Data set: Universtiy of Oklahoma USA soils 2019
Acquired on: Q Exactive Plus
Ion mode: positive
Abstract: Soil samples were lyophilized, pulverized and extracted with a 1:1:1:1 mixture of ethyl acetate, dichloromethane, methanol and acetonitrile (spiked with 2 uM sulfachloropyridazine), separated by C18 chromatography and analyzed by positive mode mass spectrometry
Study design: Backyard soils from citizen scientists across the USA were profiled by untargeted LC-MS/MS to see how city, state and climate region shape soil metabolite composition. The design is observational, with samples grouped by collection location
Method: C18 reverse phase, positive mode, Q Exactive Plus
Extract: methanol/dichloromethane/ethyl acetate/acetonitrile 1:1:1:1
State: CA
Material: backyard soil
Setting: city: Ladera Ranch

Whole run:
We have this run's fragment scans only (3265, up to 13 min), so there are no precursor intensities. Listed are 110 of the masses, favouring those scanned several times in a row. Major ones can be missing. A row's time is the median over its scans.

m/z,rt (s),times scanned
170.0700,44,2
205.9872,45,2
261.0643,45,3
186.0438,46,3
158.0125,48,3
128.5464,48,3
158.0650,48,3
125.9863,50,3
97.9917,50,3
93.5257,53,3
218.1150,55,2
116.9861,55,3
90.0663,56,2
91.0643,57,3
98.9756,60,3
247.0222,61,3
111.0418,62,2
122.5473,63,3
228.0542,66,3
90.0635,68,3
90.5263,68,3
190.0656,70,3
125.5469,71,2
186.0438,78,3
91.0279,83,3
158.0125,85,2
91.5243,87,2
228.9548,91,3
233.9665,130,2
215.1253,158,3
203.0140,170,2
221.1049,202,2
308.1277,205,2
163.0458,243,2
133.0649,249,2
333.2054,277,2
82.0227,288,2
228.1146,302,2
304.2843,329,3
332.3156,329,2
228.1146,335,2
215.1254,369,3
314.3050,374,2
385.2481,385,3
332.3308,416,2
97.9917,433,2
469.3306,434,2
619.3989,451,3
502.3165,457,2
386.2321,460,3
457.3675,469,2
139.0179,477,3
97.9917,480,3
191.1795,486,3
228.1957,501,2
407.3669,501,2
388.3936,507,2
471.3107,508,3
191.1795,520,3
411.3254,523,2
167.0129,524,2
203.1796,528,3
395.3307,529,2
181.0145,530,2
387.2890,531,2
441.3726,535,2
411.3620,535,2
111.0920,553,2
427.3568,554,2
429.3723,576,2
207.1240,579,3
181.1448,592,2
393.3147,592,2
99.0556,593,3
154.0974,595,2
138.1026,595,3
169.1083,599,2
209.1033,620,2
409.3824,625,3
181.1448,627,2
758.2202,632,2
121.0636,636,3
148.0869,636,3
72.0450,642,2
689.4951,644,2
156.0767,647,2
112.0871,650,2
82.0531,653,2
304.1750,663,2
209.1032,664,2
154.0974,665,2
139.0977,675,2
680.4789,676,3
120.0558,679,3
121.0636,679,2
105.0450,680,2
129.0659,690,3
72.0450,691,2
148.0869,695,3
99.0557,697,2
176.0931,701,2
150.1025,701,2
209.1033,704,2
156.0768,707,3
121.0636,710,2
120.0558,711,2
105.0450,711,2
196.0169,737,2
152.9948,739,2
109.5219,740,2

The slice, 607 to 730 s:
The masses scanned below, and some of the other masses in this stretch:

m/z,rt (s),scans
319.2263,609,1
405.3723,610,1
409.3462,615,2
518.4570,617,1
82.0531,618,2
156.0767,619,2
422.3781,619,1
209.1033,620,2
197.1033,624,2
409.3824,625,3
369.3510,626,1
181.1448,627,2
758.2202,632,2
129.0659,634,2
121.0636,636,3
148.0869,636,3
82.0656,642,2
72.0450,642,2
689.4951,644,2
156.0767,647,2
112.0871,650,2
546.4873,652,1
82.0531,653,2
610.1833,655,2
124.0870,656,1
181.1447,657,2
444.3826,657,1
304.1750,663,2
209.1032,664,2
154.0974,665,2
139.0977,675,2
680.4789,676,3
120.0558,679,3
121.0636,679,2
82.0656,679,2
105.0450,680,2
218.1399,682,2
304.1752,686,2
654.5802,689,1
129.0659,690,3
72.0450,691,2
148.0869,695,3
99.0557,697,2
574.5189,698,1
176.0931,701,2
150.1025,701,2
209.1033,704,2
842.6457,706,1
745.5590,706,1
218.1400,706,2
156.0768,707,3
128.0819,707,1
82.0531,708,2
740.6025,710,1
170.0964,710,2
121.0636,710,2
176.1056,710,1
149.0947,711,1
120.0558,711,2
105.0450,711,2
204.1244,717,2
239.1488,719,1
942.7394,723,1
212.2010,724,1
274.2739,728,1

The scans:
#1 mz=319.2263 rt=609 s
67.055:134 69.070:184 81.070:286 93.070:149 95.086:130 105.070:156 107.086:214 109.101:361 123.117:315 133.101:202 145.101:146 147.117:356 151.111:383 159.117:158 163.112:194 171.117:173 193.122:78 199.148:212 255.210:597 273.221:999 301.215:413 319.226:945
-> C20H31O3+; most likely C20H30O3 as [M+H]+. No structure assigned.
Candidates, with the chance of each: 0.12 Isosteviol, CC12CCC3C(CCC4C(C)(C(=O)O)CCCC34C)(CC1=O)C2 as [M+H]+; 0.09 Steviol, C=C1CC23CCC4C(C)(C(=O)O)CCCC4(C)C2CCC1(O)C3 as [M+H]+; 0.07 C=C1CCC2C(C)(C(=O)O)CCCC2(C)C1CCC(=CCO)CO as [M+H-H2O]+; 0.05 CC(C)C1=CC2(O)CCC3C(C)(C)CCCC34C(=O)OC24CC1 as [M+H]+; 0.67 something else
Peak assignments: 319.226 = precursor; 273.221 = C19H29O+ (loss of CH2O2); 199.148 = C15H19+; 193.122 = C12H17O2+; 171.117 = C13H15+; 163.112 = C11H15O+; 159.117 = C12H15+; 151.111 = C10H15O+; 147.117 = C11H15+; 145.101 = C11H13+; 133.101 = C10H13+; 123.117 = C9H15+; 109.101 = C8H13+; 107.086 = C8H11+; 105.070 = C8H9+; 95.086 = C7H11+; 93.070 = C7H9+; 81.070 = C6H9+; 69.070 = C5H9+; 67.055 = C5H7+

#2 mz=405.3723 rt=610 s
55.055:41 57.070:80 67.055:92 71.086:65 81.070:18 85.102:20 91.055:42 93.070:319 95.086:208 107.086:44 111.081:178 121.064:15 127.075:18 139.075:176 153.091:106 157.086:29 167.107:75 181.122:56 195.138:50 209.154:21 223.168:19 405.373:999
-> Formula only (level 4): ion C27H49O2+; adduct uncertain.
Peak assignments: 405.373 = precursor; 209.154 = C13H21O2+; 195.138 = C12H19O2+; 181.122 = C11H17O2+; 167.107 = C10H15O2+; 153.091 = C9H13O2+; 139.075 = C8H11O2+; 127.075 = C7H11O2+; 121.064 = C8H9O+; 111.081 = C7H11O+; 107.086 = C8H11+; 95.086 = C7H11+; 93.070 = C7H9+; 91.055 = C7H7+; 85.102 = C6H13+; 81.070 = C6H9+; 71.086 = C5H11+; 67.055 = C5H7+; 57.070 = C4H9+; 55.055 = C4H7+

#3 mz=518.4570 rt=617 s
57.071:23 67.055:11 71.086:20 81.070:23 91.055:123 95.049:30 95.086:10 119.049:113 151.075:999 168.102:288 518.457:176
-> Ion formula C33H60NO3+; adduct and structure open. Class: Phenols.
Peak assignments: 518.457 = precursor; 168.102 = C9H14NO2+; 151.075 = C9H11O2+; 119.049 = C8H7O+; 91.055 = C7H7+

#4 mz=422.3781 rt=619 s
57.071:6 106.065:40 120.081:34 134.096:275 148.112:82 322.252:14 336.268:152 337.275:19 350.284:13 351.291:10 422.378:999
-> C30H48N+; most likely C30H47N as [M+H]+. No structure assigned. Class: Benzene and substituted derivatives.
Peak assignments: 422.378 = precursor; 350.284 = C25H36N+ (loss of C5H12); 336.268 = C24H34N+ (loss of C6H14); 322.252 = C23H32N+; 148.112 = C10H14N+; 134.096 = C9H12N+; 120.081 = C8H10N+; 106.065 = C7H8N+

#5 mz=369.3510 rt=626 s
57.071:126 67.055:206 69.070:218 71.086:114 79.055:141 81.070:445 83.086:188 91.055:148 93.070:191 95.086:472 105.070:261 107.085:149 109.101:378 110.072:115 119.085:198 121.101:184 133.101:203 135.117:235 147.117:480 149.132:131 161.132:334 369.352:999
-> Ion formula C27H45+; adduct and structure open.
Peak assignments: 369.352 = precursor; 161.132 = C12H17+; 149.132 = C11H17+; 147.117 = C11H15+; 135.117 = C10H15+; 133.101 = C10H13+; 121.101 = C9H13+; 119.085 = C9H11+; 109.101 = C8H13+; 107.085 = C8H11+; 105.070 = C8H9+; 95.086 = C7H11+; 93.070 = C7H9+; 91.055 = C7H7+; 83.086 = C6H11+; 81.070 = C6H9+; 79.055 = C6H7+; 71.086 = C5H11+; 69.070 = C5H9+; 67.055 = C5H7+; 57.071 = C4H9+

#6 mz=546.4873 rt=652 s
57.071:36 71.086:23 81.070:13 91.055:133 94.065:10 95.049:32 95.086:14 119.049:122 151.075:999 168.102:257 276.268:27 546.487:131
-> Ion formula C35H64NO3+; adduct and structure open. Class: Phenols.
Peak assignments: 546.487 = precursor; 168.102 = C9H14NO2+; 151.075 = C9H11O2+; 119.049 = C8H7O+; 91.055 = C7H7+

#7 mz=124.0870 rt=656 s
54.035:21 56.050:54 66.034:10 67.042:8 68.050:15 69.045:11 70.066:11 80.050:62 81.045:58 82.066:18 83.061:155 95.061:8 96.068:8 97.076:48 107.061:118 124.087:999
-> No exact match. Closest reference: 5-methylcytosine, Cc1cnc(=O)[nH]c1N ([M+H]+ 126.0662), shifted by -1.9793 (+CH2 -O). That gives C6H9N3 ([M+H]+). The formula is firmer than the structure.
Peak assignments: 124.087 = precursor; 107.061 = C6H7N2+ (loss of NH3); 83.061 = C4H7N2+ (loss of C2H3N); 81.045 = C4H5N2+ (loss of C2H5N); 80.050 = C5H6N+ (loss of CH4N2); 69.045 = C3H5N2+ (loss of C3H5N); 66.034 = C4H4N+ (loss of C2H6N2); 56.050 = C3H6N+ (loss of C3H4N2); 54.035 = C3H4N+ (loss of C3H6N2)

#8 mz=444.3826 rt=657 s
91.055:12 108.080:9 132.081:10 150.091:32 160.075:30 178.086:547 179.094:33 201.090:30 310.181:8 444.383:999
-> Best formula C29H49NO2 as [M+H]+; not identified further.
Peak assignments: 444.383 = precursor; 178.086 = C10H12NO2+; 160.075 = C10H10NO+; 150.091 = C9H12NO+

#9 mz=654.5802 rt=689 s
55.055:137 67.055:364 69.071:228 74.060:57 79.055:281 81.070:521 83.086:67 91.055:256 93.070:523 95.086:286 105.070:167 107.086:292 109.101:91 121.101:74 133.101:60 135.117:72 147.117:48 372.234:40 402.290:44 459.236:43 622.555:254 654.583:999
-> Losses from the precursor: CH4O to 622.555. Tentative formulas, best first: C43H76NO3+ 0.58. If C43H76NO3+: assigned ions: 622.555 C42H72NO2+, 147.117 C11H15+, 135.117 C10H15+, 133.101 C10H13+, 121.101 C9H13+, 109.101 C8H13+, 107.086 C8H11+, 105.070 C8H9+, 95.086 C7H11+, 93.070 C7H9+, 91.055 C7H7+, 83.086 C6H11+, 81.070 C6H9+, 79.055 C6H7+, 74.060 C3H8NO+, 69.071 C5H9+, 67.055 C5H7+, 55.055 C4H7+. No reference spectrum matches.

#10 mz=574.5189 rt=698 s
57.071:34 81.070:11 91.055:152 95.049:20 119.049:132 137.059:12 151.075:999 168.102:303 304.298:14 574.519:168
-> C37H68NO3+ fits the precursor's mass; [M+H]+ of C37H67NO3. Structure not assigned.
Peak assignments: 574.519 = precursor; 168.102 = C9H14NO2+; 151.075 = C9H11O2+; 119.049 = C8H7O+; 91.055 = C7H7+

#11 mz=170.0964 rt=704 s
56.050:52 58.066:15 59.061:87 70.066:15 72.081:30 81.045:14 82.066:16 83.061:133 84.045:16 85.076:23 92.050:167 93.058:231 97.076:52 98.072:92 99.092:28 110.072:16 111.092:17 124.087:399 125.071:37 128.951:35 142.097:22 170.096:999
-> Ion formula C12H12N+; adduct and structure open.

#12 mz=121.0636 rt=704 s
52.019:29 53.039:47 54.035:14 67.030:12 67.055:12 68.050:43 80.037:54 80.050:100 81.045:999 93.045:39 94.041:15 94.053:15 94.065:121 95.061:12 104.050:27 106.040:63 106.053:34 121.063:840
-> By mass alone: 106.040 C5H4N3+, 81.045 C4H5N2+, 80.050 C5H6N+. Formula: undetermined. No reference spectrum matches.

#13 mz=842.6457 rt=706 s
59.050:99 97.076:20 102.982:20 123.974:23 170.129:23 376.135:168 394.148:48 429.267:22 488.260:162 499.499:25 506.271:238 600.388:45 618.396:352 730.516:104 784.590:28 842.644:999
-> By mass alone: 97.076 C5H9N2+, 59.050 C3H7O+. Formula: undetermined. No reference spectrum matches.

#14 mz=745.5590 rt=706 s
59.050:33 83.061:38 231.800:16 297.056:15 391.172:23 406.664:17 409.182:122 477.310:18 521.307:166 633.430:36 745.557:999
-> By mass alone: 83.061 C4H7N2+, 59.050 C3H7O+. Formula: undetermined. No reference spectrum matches.

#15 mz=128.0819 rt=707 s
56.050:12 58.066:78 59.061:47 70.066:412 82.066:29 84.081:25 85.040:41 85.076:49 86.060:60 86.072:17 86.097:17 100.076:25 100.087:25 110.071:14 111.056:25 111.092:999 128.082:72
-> Best ion formula, uncertain: C5H10N3O+. Much of the strong signal is not assigned to this ion.

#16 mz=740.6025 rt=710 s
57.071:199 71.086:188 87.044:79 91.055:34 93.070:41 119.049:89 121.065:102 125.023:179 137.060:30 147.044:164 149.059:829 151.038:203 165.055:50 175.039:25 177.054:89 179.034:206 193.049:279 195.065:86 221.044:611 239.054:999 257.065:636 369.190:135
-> Best ion formula, uncertain: C43H82NO8+.
Peak assignments: 369.190 = C19H29O7+; 257.065 = C11H13O7+; 239.054 = C11H11O6+; 221.044 = C11H9O5+; 195.065 = C10H11O4+; 193.049 = C10H9O4+; 179.034 = C9H7O4+; 177.054 = C10H9O3+; 165.055 = C9H9O3+; 151.038 = C8H7O3+; 149.059 = C9H9O2+; 147.044 = C9H7O2+; 125.023 = C6H5O3+; 121.065 = C8H9O+; 119.049 = C8H7O+; 93.070 = C7H9+; 87.044 = C4H7O2+; 71.086 = C5H11+; 57.071 = C4H9+

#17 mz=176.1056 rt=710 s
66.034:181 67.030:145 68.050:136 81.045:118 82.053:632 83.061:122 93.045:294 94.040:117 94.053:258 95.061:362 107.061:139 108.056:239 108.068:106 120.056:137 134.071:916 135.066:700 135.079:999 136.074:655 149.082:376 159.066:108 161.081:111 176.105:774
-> By mass alone: 134.071 C7H8N3+, 120.056 C6H6N3+, 107.061 C6H7N2+, 68.050 C4H6N+, 66.034 C4H4N+. Formula: undetermined. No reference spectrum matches.

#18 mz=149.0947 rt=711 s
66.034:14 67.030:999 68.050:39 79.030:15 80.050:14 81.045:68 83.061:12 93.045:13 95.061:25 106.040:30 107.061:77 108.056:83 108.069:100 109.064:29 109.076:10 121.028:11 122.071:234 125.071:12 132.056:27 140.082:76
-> By mass alone: 122.071 C6H8N3+, 107.061 C6H7N2+, 81.045 C4H5N2+. Formula: undetermined. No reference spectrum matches.

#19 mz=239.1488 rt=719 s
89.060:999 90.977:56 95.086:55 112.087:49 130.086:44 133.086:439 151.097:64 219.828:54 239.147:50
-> [M+H]+ of C10H22O6, probably pentaethylene glycol, OCCOCCOCCOCCOCCO.
Candidates for C10H22O6 [M+H]+, with the chance of each: 0.89 pentaethylene glycol, OCCOCCOCCOCCOCCO; 0.11 something else
Peak assignments: 239.147 = precursor; 151.097 = C6H15O4+ (*OCCOCCOCCO); 133.086 = C6H13O3+ (*CCOCCOCCO); 95.086 = C7H11+; 89.060 = C4H9O2+ (*CCOCCO)

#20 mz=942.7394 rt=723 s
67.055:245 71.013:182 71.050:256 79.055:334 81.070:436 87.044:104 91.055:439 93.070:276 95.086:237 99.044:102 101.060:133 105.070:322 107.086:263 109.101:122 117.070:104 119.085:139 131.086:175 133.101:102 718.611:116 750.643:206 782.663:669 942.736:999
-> By mass alone: 133.101 C10H13+, 131.086 C10H11+, 119.085 C9H11+, 117.070 C9H9+, 109.101 C8H13+, 107.086 C8H11+, 105.070 C8H9+, 101.060 C5H9O2+, 99.044 C5H7O2+, 95.086 C7H11+, 93.070 C7H9+, 91.055 C7H7+, 87.044 C4H7O2+, 81.070 C6H9+, 79.055 C6H7+, 71.050 C4H7O+, 71.013 C3H3O2+, 67.055 C5H7+. Formula: undetermined. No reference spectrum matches.

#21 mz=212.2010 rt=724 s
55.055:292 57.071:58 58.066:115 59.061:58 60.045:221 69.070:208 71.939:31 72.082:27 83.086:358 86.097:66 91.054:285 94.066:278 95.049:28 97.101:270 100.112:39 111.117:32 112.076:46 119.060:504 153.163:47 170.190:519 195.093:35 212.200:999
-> Ion formula C13H26NO+; adduct and structure open.
Candidates for C13H25NO [M+H]+, with the chance of each: 0.13 N-[(E)-undec-2-enyl]acetamide, CCCCCCCCC=CCNC(C)=O; 0.87 something else
Peak assignments: 212.200 = precursor; 170.190 = C11H24N+ (loss of C2H2O); 153.163 = C11H21+ (loss of C2H5NO); 112.076 = C6H10NO+; 111.117 = C8H15+; 100.112 = C6H14N+; 97.101 = C7H13+; 95.049 = C6H7O+; 94.066 = C6H8N+; 91.054 = C7H7+; 86.097 = C5H12N+; 83.086 = C6H11+; 72.082 = C4H10N+; 69.070 = C5H9+; 60.045 = C2H6NO+; 58.066 = C3H8N+; 57.071 = C4H9+; 55.055 = C4H7+

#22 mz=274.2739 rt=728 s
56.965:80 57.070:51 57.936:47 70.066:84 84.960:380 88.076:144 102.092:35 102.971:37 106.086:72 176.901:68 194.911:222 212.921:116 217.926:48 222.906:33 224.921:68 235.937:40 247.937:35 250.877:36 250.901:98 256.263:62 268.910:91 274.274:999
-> Reads as inorganic or metal-containing ion.

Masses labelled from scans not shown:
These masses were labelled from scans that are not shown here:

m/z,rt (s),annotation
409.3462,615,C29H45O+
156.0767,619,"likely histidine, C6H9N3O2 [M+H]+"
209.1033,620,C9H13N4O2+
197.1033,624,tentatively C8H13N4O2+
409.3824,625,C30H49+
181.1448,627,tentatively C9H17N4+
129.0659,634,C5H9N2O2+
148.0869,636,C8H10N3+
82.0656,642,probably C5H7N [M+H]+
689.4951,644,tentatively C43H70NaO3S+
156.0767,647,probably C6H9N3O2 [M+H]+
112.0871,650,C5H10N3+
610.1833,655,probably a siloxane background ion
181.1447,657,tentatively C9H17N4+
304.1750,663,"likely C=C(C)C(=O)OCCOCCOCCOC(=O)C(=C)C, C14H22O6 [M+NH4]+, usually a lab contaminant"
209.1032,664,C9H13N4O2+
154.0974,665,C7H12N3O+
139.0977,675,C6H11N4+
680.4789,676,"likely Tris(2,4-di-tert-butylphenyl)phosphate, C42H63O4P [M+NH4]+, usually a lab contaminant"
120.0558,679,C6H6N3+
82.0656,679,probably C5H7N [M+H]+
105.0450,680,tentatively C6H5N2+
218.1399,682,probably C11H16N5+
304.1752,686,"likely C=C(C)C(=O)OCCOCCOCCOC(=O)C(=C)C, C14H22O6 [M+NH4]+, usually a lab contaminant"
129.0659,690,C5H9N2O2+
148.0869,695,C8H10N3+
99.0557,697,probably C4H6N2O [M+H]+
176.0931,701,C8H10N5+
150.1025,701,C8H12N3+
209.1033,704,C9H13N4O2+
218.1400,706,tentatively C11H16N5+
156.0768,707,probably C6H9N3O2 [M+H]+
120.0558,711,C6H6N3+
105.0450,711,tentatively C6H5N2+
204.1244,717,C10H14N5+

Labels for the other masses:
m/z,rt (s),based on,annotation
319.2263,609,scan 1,probably C20H30O3 [M+H]+
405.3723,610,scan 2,C27H49O2+
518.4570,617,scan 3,C33H60NO3+
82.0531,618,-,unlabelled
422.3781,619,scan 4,probably C30H47N [M+H]+
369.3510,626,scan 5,C27H45+
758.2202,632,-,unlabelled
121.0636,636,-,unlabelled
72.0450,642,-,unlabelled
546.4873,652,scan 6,C35H64NO3+
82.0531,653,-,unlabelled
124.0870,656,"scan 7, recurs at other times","probably C6H9N3 [M+H]+ (perhaps background, or a peak's tail)"
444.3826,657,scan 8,probably C29H49NO2 [M+H]+
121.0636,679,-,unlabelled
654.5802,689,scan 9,unlabelled
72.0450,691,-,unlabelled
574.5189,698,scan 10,probably C37H67NO3 [M+H]+
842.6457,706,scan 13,unlabelled
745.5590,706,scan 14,unlabelled
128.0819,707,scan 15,tentatively C5H10N3O+ (the spectrum may be mixed)
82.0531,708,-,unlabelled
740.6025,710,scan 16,tentatively C43H82NO8+
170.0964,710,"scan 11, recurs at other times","probably C12H12N+ (perhaps background, or a peak's tail)"
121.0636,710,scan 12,unlabelled
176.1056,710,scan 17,unlabelled
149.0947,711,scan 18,unlabelled
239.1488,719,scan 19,"likely pentaethylene glycol, C10H22O6 [M+H]+, usually a lab contaminant"
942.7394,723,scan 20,unlabelled
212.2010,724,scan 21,C13H26NO+
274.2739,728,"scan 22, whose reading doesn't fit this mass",unlabelled